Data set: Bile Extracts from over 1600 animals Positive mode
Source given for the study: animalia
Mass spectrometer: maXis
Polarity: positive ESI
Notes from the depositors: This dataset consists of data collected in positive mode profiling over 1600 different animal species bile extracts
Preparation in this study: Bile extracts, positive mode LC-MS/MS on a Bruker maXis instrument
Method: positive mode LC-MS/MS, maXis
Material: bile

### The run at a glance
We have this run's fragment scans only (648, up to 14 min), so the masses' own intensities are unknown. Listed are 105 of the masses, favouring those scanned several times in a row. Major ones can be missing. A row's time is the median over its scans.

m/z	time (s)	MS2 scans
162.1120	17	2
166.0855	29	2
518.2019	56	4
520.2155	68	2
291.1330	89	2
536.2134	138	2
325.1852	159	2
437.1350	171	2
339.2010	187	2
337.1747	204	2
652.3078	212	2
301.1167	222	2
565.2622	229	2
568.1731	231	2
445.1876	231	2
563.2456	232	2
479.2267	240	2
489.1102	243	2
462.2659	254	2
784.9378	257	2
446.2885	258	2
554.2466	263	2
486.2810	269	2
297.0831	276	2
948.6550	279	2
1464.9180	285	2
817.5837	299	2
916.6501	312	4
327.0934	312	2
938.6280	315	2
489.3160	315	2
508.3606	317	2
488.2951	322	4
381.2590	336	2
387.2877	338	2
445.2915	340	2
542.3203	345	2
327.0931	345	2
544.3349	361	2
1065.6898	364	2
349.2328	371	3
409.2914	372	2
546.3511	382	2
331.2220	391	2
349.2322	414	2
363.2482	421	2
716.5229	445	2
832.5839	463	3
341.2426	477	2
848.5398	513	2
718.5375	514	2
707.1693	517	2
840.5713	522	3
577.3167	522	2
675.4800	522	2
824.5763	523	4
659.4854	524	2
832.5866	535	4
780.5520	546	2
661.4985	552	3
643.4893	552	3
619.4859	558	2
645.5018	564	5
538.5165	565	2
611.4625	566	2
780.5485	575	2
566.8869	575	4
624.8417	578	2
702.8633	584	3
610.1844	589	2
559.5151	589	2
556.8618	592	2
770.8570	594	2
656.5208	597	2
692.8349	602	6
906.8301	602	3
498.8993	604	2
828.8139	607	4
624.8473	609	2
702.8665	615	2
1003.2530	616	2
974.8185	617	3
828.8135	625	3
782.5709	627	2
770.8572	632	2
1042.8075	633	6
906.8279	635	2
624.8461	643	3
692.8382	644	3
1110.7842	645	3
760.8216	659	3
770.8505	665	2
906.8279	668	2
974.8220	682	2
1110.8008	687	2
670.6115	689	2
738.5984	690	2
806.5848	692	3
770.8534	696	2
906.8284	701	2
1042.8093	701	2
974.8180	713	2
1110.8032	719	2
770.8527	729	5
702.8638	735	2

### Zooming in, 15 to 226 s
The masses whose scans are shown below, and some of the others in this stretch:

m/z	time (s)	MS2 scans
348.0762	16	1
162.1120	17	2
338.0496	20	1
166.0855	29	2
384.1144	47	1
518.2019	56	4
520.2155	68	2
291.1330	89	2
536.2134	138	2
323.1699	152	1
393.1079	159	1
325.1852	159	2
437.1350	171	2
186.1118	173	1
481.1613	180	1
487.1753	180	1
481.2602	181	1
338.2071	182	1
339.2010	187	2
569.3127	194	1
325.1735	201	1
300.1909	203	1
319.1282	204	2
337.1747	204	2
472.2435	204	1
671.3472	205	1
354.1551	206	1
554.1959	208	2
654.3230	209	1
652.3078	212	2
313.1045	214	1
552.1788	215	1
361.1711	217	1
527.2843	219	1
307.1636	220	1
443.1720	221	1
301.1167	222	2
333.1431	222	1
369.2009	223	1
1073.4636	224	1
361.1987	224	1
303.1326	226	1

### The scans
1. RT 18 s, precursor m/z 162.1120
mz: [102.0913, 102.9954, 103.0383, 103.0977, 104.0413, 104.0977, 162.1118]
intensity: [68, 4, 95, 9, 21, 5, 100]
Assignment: The ion is C7H16NO3+. Estimated probability 1.00. Likely class: Organonitrogen compounds.
Peaks:
- 102.0913 C5H12NO+ (C2H4O2 lost)
- 103.0383 C4H7O3+ (C3H9N lost)
- 162.1118 C7H16NO3+ precursor

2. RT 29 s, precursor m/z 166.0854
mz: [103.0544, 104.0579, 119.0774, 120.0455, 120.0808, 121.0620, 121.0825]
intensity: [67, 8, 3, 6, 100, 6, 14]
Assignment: Phenylalanine, NC(Cc1ccccc1)C(=O)O; C9H11NO2, [M+H]+. No standard was run. Estimated probability 0.92.
Peaks:
- 103.0544 C8H7+ (CH5NO2 lost)
- 120.0455 C7H6NO+ (C2H6O lost)
- 120.0808 C8H10N+ phenylalanine immonium
Possible structures for C9H11NO2 [M+H]+ (probability):
- Phenylalanine, NC(Cc1ccccc1)C(=O)O (0.92)
- not listed (0.08)

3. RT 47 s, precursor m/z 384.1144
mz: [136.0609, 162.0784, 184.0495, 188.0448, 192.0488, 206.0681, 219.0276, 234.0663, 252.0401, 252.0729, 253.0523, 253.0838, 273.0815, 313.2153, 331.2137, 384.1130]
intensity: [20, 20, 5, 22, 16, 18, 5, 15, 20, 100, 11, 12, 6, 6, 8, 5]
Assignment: C14H17N5O8, [M+H]+: S-N6-succinyladenosine or an isomer (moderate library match). O=C(O)CC(Nc1ncnc2c1ncn2C1OC(CO)C(O)C1O)C(=O)O.
Peaks:
- 192.0488 C6H10NO6+
- 206.0681 C8H8N5O2+
- 252.0729 C9H10N5O4+
- 384.1130 C14H18N5O8+ precursor

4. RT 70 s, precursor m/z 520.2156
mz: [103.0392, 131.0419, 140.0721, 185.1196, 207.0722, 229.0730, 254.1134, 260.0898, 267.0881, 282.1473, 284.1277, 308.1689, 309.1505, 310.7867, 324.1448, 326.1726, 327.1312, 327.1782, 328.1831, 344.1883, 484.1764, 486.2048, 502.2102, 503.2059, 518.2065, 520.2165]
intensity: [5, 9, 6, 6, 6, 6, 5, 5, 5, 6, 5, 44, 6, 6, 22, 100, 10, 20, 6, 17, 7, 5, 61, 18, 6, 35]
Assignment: C26H34NO10+; most likely C26H33NO10 as [M+H]+. No structure assigned. A better scan would help confirm this. Estimated probability 0.81.
Peaks:
- 103.0392 C4H7O3+
- 140.0721 C7H10NO2+
- 260.0898 C14H14NO4+
- 282.1473 C18H20NO2+
- 284.1277 C17H18NO3+
- 308.1689 C13H26NO7+
- 324.1448 C16H22NO6+
- 326.1726 C20H24NO3+
- 502.2102 C26H32NO9+ (H2O lost)
- 520.2165 C26H34NO10+ precursor
Possible structures for C26H33NO10 [M+H]+ (probability):
- O=C(O)C1OC(Oc2ccc3c4c2OC2C(O)CCC5(O)C(C3)N(CC3CC3)CCC425)C(O)C(O)C1O (0.14)
- not listed (0.86)

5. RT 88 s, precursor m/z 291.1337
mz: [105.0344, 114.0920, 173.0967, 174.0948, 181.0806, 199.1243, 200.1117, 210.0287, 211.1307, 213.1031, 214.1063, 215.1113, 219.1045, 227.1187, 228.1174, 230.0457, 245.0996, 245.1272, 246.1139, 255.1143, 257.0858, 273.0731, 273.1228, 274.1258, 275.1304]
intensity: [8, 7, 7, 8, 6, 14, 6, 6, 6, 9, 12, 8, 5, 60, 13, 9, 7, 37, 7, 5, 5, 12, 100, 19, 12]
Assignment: C15H19N2O4+; most likely C15H18N2O4 as [M+H]+. No structure assigned. Estimated probability 0.90.
Peaks:
- 105.0344 C7H5O+
- 114.0920 C6H12NO+
- 173.0967 C12H13O+
- 199.1243 C13H15N2+ (C2H4O4 lost)
- 213.1031 C13H13N2O+ (C2H6O3 lost)
- 214.1063 C10H16NO4+ (C5H3N lost)
- 227.1187 C14H15N2O+ (CH2O2 + H2O lost)
- 245.1272 C14H17N2O2+ (CH2O2 lost)
- 246.1139 C14H16NO3+ (CH3NO lost)
- 255.1143 C15H15N2O2+ (2 H2O lost)
- 273.1228 C15H17N2O3+ (H2O lost)

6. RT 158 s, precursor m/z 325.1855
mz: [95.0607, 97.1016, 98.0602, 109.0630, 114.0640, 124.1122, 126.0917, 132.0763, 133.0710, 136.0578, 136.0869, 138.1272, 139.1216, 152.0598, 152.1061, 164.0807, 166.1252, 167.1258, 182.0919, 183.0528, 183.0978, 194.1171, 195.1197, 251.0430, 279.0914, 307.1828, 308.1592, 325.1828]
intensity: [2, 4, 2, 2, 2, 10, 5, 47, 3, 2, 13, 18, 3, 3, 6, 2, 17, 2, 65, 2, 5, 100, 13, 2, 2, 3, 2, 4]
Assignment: Formula candidates: C15H25N4O4+ 0.66. If right, neutral C15H24N4O4, [M+H]+. Under C15H25N4O4+: fragment formulas: 194.1171 C11H16NO2+, 182.0919 C8H12N3O2+, 152.1061 C9H14NO+, 138.1272 C9H16N+, 136.0869 C7H10N3+, 132.0763 C4H10N3O2+, 126.0917 C7H12NO+, 124.1122 C8H14N+.

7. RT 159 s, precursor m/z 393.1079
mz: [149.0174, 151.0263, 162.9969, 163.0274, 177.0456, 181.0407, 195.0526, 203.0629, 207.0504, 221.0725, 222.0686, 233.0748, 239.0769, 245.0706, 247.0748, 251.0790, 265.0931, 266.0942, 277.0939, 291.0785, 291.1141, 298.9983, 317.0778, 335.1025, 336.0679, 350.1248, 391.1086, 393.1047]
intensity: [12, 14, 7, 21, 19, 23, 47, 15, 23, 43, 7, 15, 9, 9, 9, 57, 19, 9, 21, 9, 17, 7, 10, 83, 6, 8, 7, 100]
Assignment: Reads as metal adduct ion. Estimated probability 0.66.

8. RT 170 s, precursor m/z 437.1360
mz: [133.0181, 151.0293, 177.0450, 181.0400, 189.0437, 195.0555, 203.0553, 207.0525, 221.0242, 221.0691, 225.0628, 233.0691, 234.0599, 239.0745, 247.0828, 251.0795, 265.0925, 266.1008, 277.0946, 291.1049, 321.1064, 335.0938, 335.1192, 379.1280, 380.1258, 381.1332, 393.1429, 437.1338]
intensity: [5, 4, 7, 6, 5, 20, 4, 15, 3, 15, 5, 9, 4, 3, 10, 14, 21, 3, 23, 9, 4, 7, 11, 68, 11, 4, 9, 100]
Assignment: Formula candidates: C20H25N2O7S+ 0.13. Precursor loses CO2 to 393.1429.

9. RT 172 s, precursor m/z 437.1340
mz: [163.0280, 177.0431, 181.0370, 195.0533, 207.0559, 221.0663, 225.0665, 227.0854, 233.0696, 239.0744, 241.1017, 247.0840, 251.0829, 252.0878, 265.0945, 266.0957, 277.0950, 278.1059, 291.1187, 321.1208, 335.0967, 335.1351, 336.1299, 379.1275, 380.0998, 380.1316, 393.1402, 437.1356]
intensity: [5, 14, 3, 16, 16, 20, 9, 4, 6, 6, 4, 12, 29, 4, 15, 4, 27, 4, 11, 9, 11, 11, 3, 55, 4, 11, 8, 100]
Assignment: Reads as metal adduct ion. Estimated probability 0.59.

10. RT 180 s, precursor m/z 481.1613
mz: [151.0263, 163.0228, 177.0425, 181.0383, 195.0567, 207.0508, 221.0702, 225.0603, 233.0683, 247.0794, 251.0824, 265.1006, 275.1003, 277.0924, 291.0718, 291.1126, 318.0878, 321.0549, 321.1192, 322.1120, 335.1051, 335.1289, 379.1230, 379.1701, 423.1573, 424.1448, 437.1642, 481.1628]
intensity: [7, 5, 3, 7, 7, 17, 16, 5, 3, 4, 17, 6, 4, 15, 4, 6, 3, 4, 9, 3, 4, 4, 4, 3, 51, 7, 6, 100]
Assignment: Reads as metal adduct ion. Estimated probability 0.63.

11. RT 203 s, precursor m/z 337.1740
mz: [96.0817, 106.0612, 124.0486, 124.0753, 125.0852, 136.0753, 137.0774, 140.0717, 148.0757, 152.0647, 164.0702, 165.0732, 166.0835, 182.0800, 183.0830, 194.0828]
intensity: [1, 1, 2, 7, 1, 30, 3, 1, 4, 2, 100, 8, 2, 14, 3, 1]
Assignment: Best ion formula, uncertain: C15H26N2NaO5+. This ion alone may not settle the call. Estimated probability 0.57.
Peaks:
- 124.0753 C7H10NO+
- 136.0753 C8H10NO+
- 148.0757 C9H10NO+
- 164.0702 C9H10NO2+

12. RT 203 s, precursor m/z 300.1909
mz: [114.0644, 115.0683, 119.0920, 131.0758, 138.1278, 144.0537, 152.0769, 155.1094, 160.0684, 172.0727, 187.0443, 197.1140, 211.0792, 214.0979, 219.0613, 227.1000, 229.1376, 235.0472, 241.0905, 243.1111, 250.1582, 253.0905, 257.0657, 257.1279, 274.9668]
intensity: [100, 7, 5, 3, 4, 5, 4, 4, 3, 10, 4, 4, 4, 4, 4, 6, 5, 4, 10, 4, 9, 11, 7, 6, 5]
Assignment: C14H26N3O4+; most likely C14H25N3O4 as [M+H]+. No structure assigned. A better scan would help confirm this. Estimated probability 0.78.
Peaks:
- 114.0644 C4H8N3O+
- 144.0537 C8H6N3+
- 227.1000 C10H15N2O4+ (C4H11N lost)
Possible structures for C14H25N3O4 [M+H]+ (probability):
- Ala-Ile-Pro, CCC(C)C(NC(=O)C(C)N)C(=O)N1CCCC1C(=O)O (0.14)
- Ala-Leu-Pro, CC(C)CC(NC(=O)C(C)N)C(=O)N1CCCC1C(=O)O (0.10)
- Leu-Ala-Pro, CC(C)CC(N)C(=O)NC(C)C(=O)N1CCCC1C(=O)O (0.10)
- Ile-Ala-Pro, CCC(C)C(N)C(=O)NC(C)C(=O)N1CCCC1C(=O)O (0.07)
- not listed (0.59)

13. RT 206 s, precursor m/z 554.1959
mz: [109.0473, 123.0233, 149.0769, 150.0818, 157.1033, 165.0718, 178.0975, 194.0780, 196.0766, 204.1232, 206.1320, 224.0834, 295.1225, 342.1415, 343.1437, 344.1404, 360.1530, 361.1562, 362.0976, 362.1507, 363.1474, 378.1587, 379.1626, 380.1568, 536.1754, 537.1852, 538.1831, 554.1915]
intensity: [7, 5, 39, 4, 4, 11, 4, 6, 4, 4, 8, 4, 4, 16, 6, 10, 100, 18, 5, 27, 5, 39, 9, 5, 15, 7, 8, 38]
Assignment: C27H34ClFNO8+; most likely C27H33ClFNO8 as [M+H]+. No structure assigned. Estimated probability 0.89.
Peaks:
- 149.0769 C10H10F+
- 165.0718 C10H10FO+
- 342.1415 C21H22ClFN+
- 380.1568 C24H24ClFN+
- 554.1915 C27H34ClFNO8+ precursor
Possible structures for C27H33ClFNO8 [M+H]+ (probability):
- O=C(O)C1OC(OC2(c3ccc(Cl)cc3)CCN(CCCC(O)c3ccc(F)cc3)CC2)C(O)C(O)C1O (in silico) (0.13)
- O=C(O)C1OC(OC(CCCN2CCC(O)(c3ccc(Cl)cc3)CC2)c2ccc(F)cc2)C(O)C(O)C1O (in silico) (0.09)
- not listed (0.78)

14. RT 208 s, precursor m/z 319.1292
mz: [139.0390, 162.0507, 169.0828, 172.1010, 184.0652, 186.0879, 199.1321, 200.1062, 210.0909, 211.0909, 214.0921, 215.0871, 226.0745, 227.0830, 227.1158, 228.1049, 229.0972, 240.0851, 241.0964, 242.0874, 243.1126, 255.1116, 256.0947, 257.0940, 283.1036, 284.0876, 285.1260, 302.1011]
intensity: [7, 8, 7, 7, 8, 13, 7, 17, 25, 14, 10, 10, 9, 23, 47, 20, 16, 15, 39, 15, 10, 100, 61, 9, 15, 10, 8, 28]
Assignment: C16H19N2O5+; most likely C16H18N2O5 as [M+H]+. No structure assigned. Estimated probability 0.89.
Peaks:
- 139.0390 C7H7O3+
- 169.0828 C4H13N2O5+
- 200.1062 C13H14NO+
- 210.0909 C14H12NO+
- 227.0830 C13H11N2O2+ (C3H8O3 lost)
- 227.1158 C14H15N2O+ (C2H4O4 lost)
- 229.0972 C13H13N2O2+ (C3H6O3 lost)
- 240.0851 C11H14NO5+ (C5H5N lost)
- 241.0964 C14H13N2O2+ (C2H6O3 lost)
- 243.1126 C14H15N2O2+ (C2H4O3 lost)
- 255.1116 C15H15N2O2+ (CH2O2 + H2O lost)
- 256.0947 C15H14NO3+ (CH5NO2 lost)
- 257.0940 C14H13N2O3+ (C2H6O2 lost)
- 302.1011 C16H16NO5+ (NH3 lost)

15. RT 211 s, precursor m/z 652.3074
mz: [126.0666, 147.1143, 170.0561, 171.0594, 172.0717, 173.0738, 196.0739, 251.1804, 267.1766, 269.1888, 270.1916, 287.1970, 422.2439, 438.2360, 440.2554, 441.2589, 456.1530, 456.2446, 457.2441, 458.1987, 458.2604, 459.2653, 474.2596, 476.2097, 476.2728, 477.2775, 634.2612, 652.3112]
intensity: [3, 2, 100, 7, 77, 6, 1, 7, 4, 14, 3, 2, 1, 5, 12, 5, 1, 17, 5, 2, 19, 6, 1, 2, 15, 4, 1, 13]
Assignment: Formula candidates: C31H46N3O12+ 0.18. Precursor loses C6H8O6 to 476.2728.

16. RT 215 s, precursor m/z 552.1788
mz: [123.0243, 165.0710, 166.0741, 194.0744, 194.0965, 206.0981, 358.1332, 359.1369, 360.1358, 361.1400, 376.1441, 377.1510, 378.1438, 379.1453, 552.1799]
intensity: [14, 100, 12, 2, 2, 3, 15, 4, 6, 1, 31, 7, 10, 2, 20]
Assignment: Tentatively Haloperidol glucuronide, O=C(CCCN1CCC(OC2OC(C(=O)O)C(O)C(O)C2O)(c2ccc(Cl)cc2)CC1)c1ccc(F)cc1 or a related isomer (C27H31ClFNO8, [M+H]+). Estimated probability 0.53.

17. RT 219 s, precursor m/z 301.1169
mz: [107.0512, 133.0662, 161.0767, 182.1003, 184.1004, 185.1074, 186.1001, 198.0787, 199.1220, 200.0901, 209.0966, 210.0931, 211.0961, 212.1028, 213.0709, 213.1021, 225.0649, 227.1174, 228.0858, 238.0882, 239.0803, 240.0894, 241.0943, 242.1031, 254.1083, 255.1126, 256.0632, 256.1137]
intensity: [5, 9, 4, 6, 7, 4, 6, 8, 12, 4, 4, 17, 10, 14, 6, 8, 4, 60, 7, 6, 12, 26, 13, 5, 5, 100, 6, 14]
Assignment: C16H17N2O4+; most likely C16H16N2O4 as [M+H]+. No structure assigned. Estimated probability 0.77.
Peaks:
- 133.0662 C9H9O+
- 185.1074 C12H13N2+
- 199.1220 C13H15N2+
- 209.0966 C15H13O+ (CH4N2O3 lost)
- 210.0931 C14H12NO+ (C2H5NO3 lost)
- 213.1021 C13H13N2O+ (C3H4O3 lost)
- 225.0649 C13H9N2O2+ (C3H8O2 lost)
- 227.1174 C14H15N2O+ (C2H2O3 lost)
- 238.0882 C15H12NO2+ (CH5NO2 lost)
- 239.0803 C14H11N2O2+ (C2H6O2 lost)
- 255.1126 C15H15N2O2+ (CH2O2 lost)

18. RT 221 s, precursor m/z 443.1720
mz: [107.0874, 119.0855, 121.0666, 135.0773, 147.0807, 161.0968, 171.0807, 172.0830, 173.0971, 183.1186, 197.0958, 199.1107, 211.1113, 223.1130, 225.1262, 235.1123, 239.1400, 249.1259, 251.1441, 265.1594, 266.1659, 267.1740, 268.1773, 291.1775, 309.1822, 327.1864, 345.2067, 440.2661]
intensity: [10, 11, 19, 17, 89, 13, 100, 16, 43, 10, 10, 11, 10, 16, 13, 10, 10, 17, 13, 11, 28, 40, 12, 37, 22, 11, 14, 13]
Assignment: Formula candidates: C22H27N4O4S+ 0.08.

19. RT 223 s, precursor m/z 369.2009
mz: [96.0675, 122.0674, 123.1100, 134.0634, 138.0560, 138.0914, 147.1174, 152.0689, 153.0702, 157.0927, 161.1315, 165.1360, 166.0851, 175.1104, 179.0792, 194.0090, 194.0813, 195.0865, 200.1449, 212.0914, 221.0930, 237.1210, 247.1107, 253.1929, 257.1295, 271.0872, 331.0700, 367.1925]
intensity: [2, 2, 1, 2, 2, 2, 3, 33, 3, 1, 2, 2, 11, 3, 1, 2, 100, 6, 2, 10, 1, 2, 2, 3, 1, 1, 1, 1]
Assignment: Formula candidates: C18H29N2O6+ 0.27.

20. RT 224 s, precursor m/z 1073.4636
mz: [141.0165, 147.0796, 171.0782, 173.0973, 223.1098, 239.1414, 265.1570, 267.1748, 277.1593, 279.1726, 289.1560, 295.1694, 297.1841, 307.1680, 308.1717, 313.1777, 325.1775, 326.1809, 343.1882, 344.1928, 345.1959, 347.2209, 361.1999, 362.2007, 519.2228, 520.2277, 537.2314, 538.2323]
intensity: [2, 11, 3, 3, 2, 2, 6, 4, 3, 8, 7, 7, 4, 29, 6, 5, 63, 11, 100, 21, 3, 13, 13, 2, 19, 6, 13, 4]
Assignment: C54H73O22+; most likely C27H36O11 as [2M+H]+. No structure assigned. This ion alone may not settle the call. Estimated probability 0.73.
Peaks:
- 147.0796 C10H11O+
- 265.1570 C19H21O+
- 267.1748 C19H23O+
- 279.1726 C20H23O+
- 289.1560 C21H21O+
- 295.1694 C20H23O2+
- 307.1680 C21H23O2+
- 313.1777 C20H25O3+
- 325.1775 C21H25O3+
- 343.1882 C21H27O4+
- 347.2209 C21H31O4+
- 361.1999 C21H29O5+

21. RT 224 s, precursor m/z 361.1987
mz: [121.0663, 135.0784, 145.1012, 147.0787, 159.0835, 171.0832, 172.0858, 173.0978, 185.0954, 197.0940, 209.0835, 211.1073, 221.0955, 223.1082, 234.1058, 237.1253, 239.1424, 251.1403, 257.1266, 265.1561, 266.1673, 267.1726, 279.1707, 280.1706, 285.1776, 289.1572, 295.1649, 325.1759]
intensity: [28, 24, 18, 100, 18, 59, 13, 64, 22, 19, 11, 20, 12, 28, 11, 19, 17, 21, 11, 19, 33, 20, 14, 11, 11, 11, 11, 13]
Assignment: [M+H]+ of C21H28O5; probably prednisolone, CC12C=CC(=O)C=C1CCC1C2C(O)CC2(C)C1CCC2(O)C(=O)CO or a near isomer. Estimated probability 0.82.
Peaks:
- 121.0663 C8H9O+
- 135.0784 C9H11O+
- 145.1012 C11H13+
- 147.0787 C10H11O+
- 185.0954 C13H13O+
- 197.0940 C14H13O+
- 239.1424 C17H19O+
- 251.1403 C18H19O+
- 265.1561 C19H21O+
- 267.1726 C19H23O+ (C2H6O4 lost)
- 279.1707 C20H23O+
- 289.1572 C21H21O+
- 325.1759 C21H25O3+ (2 H2O lost)
Possible structures for C21H28O5 [M+H]+ (probability):
- prednisolone, CC12C=CC(=O)C=C1CCC1C2C(O)CC2(C)C1CCC2(O)C(=O)CO (0.40)
- CC12C=CC(=O)C=C1C(O)CC1C2CCC2(C)C1CCC2(O)C(=O)CO (0.14)
- CC12C=CC(=O)C=C1CCC1C2CCC2(C)C(O)(C(=O)CO)CCC12O (0.08)
- CC1CC2C3CCC4=CC(=O)C=CC4(C)C3C(O)CC2(O)C1C(=O)CO (0.08)
- CC12C=CC(=O)C=C1CC(O)C1C2CCC2(C)C1CCC2(O)C(=O)CO (0.07)
- not listed (0.23)

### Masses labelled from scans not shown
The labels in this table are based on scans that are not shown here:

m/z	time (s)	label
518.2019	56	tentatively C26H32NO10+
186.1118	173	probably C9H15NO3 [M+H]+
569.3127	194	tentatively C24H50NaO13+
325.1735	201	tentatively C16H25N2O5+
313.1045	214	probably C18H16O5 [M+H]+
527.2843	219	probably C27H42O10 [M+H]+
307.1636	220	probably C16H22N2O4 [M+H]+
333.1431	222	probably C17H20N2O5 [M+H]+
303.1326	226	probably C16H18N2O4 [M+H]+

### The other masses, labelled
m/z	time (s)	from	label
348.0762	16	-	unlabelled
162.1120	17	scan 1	C7H16NO3+
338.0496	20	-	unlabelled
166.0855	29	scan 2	Phenylalanine, C9H11NO2 [M+H]+
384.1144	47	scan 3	tentatively S-N6-succinyladenosine or an isomer, C14H17N5O8 [M+H]+
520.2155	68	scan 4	probably C26H33NO10 [M+H]+
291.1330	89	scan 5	probably C15H18N2O4 [M+H]+
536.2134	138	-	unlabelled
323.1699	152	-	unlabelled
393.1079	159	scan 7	probably a metal adduct ion
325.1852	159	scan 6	unlabelled
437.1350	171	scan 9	probably a metal adduct ion
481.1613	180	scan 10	probably a metal adduct ion
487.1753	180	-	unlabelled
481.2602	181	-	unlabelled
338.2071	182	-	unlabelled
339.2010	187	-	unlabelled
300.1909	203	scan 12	probably C14H25N3O4 [M+H]+
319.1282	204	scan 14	probably C16H18N2O5 [M+H]+
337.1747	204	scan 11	tentatively C15H26N2NaO5+
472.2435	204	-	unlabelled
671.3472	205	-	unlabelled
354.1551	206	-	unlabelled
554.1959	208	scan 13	probably C27H33ClFNO8 [M+H]+
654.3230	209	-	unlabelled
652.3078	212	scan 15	unlabelled
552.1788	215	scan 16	tentatively Haloperidol glucuronide or an isomer, C27H31ClFNO8 [M+H]+
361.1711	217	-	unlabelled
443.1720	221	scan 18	unlabelled
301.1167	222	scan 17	probably C16H16N2O4 [M+H]+
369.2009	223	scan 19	unlabelled
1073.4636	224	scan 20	probably C27H36O11 [2M+H]+
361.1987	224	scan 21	likely prednisolone or an isomer, C21H28O5 [M+H]+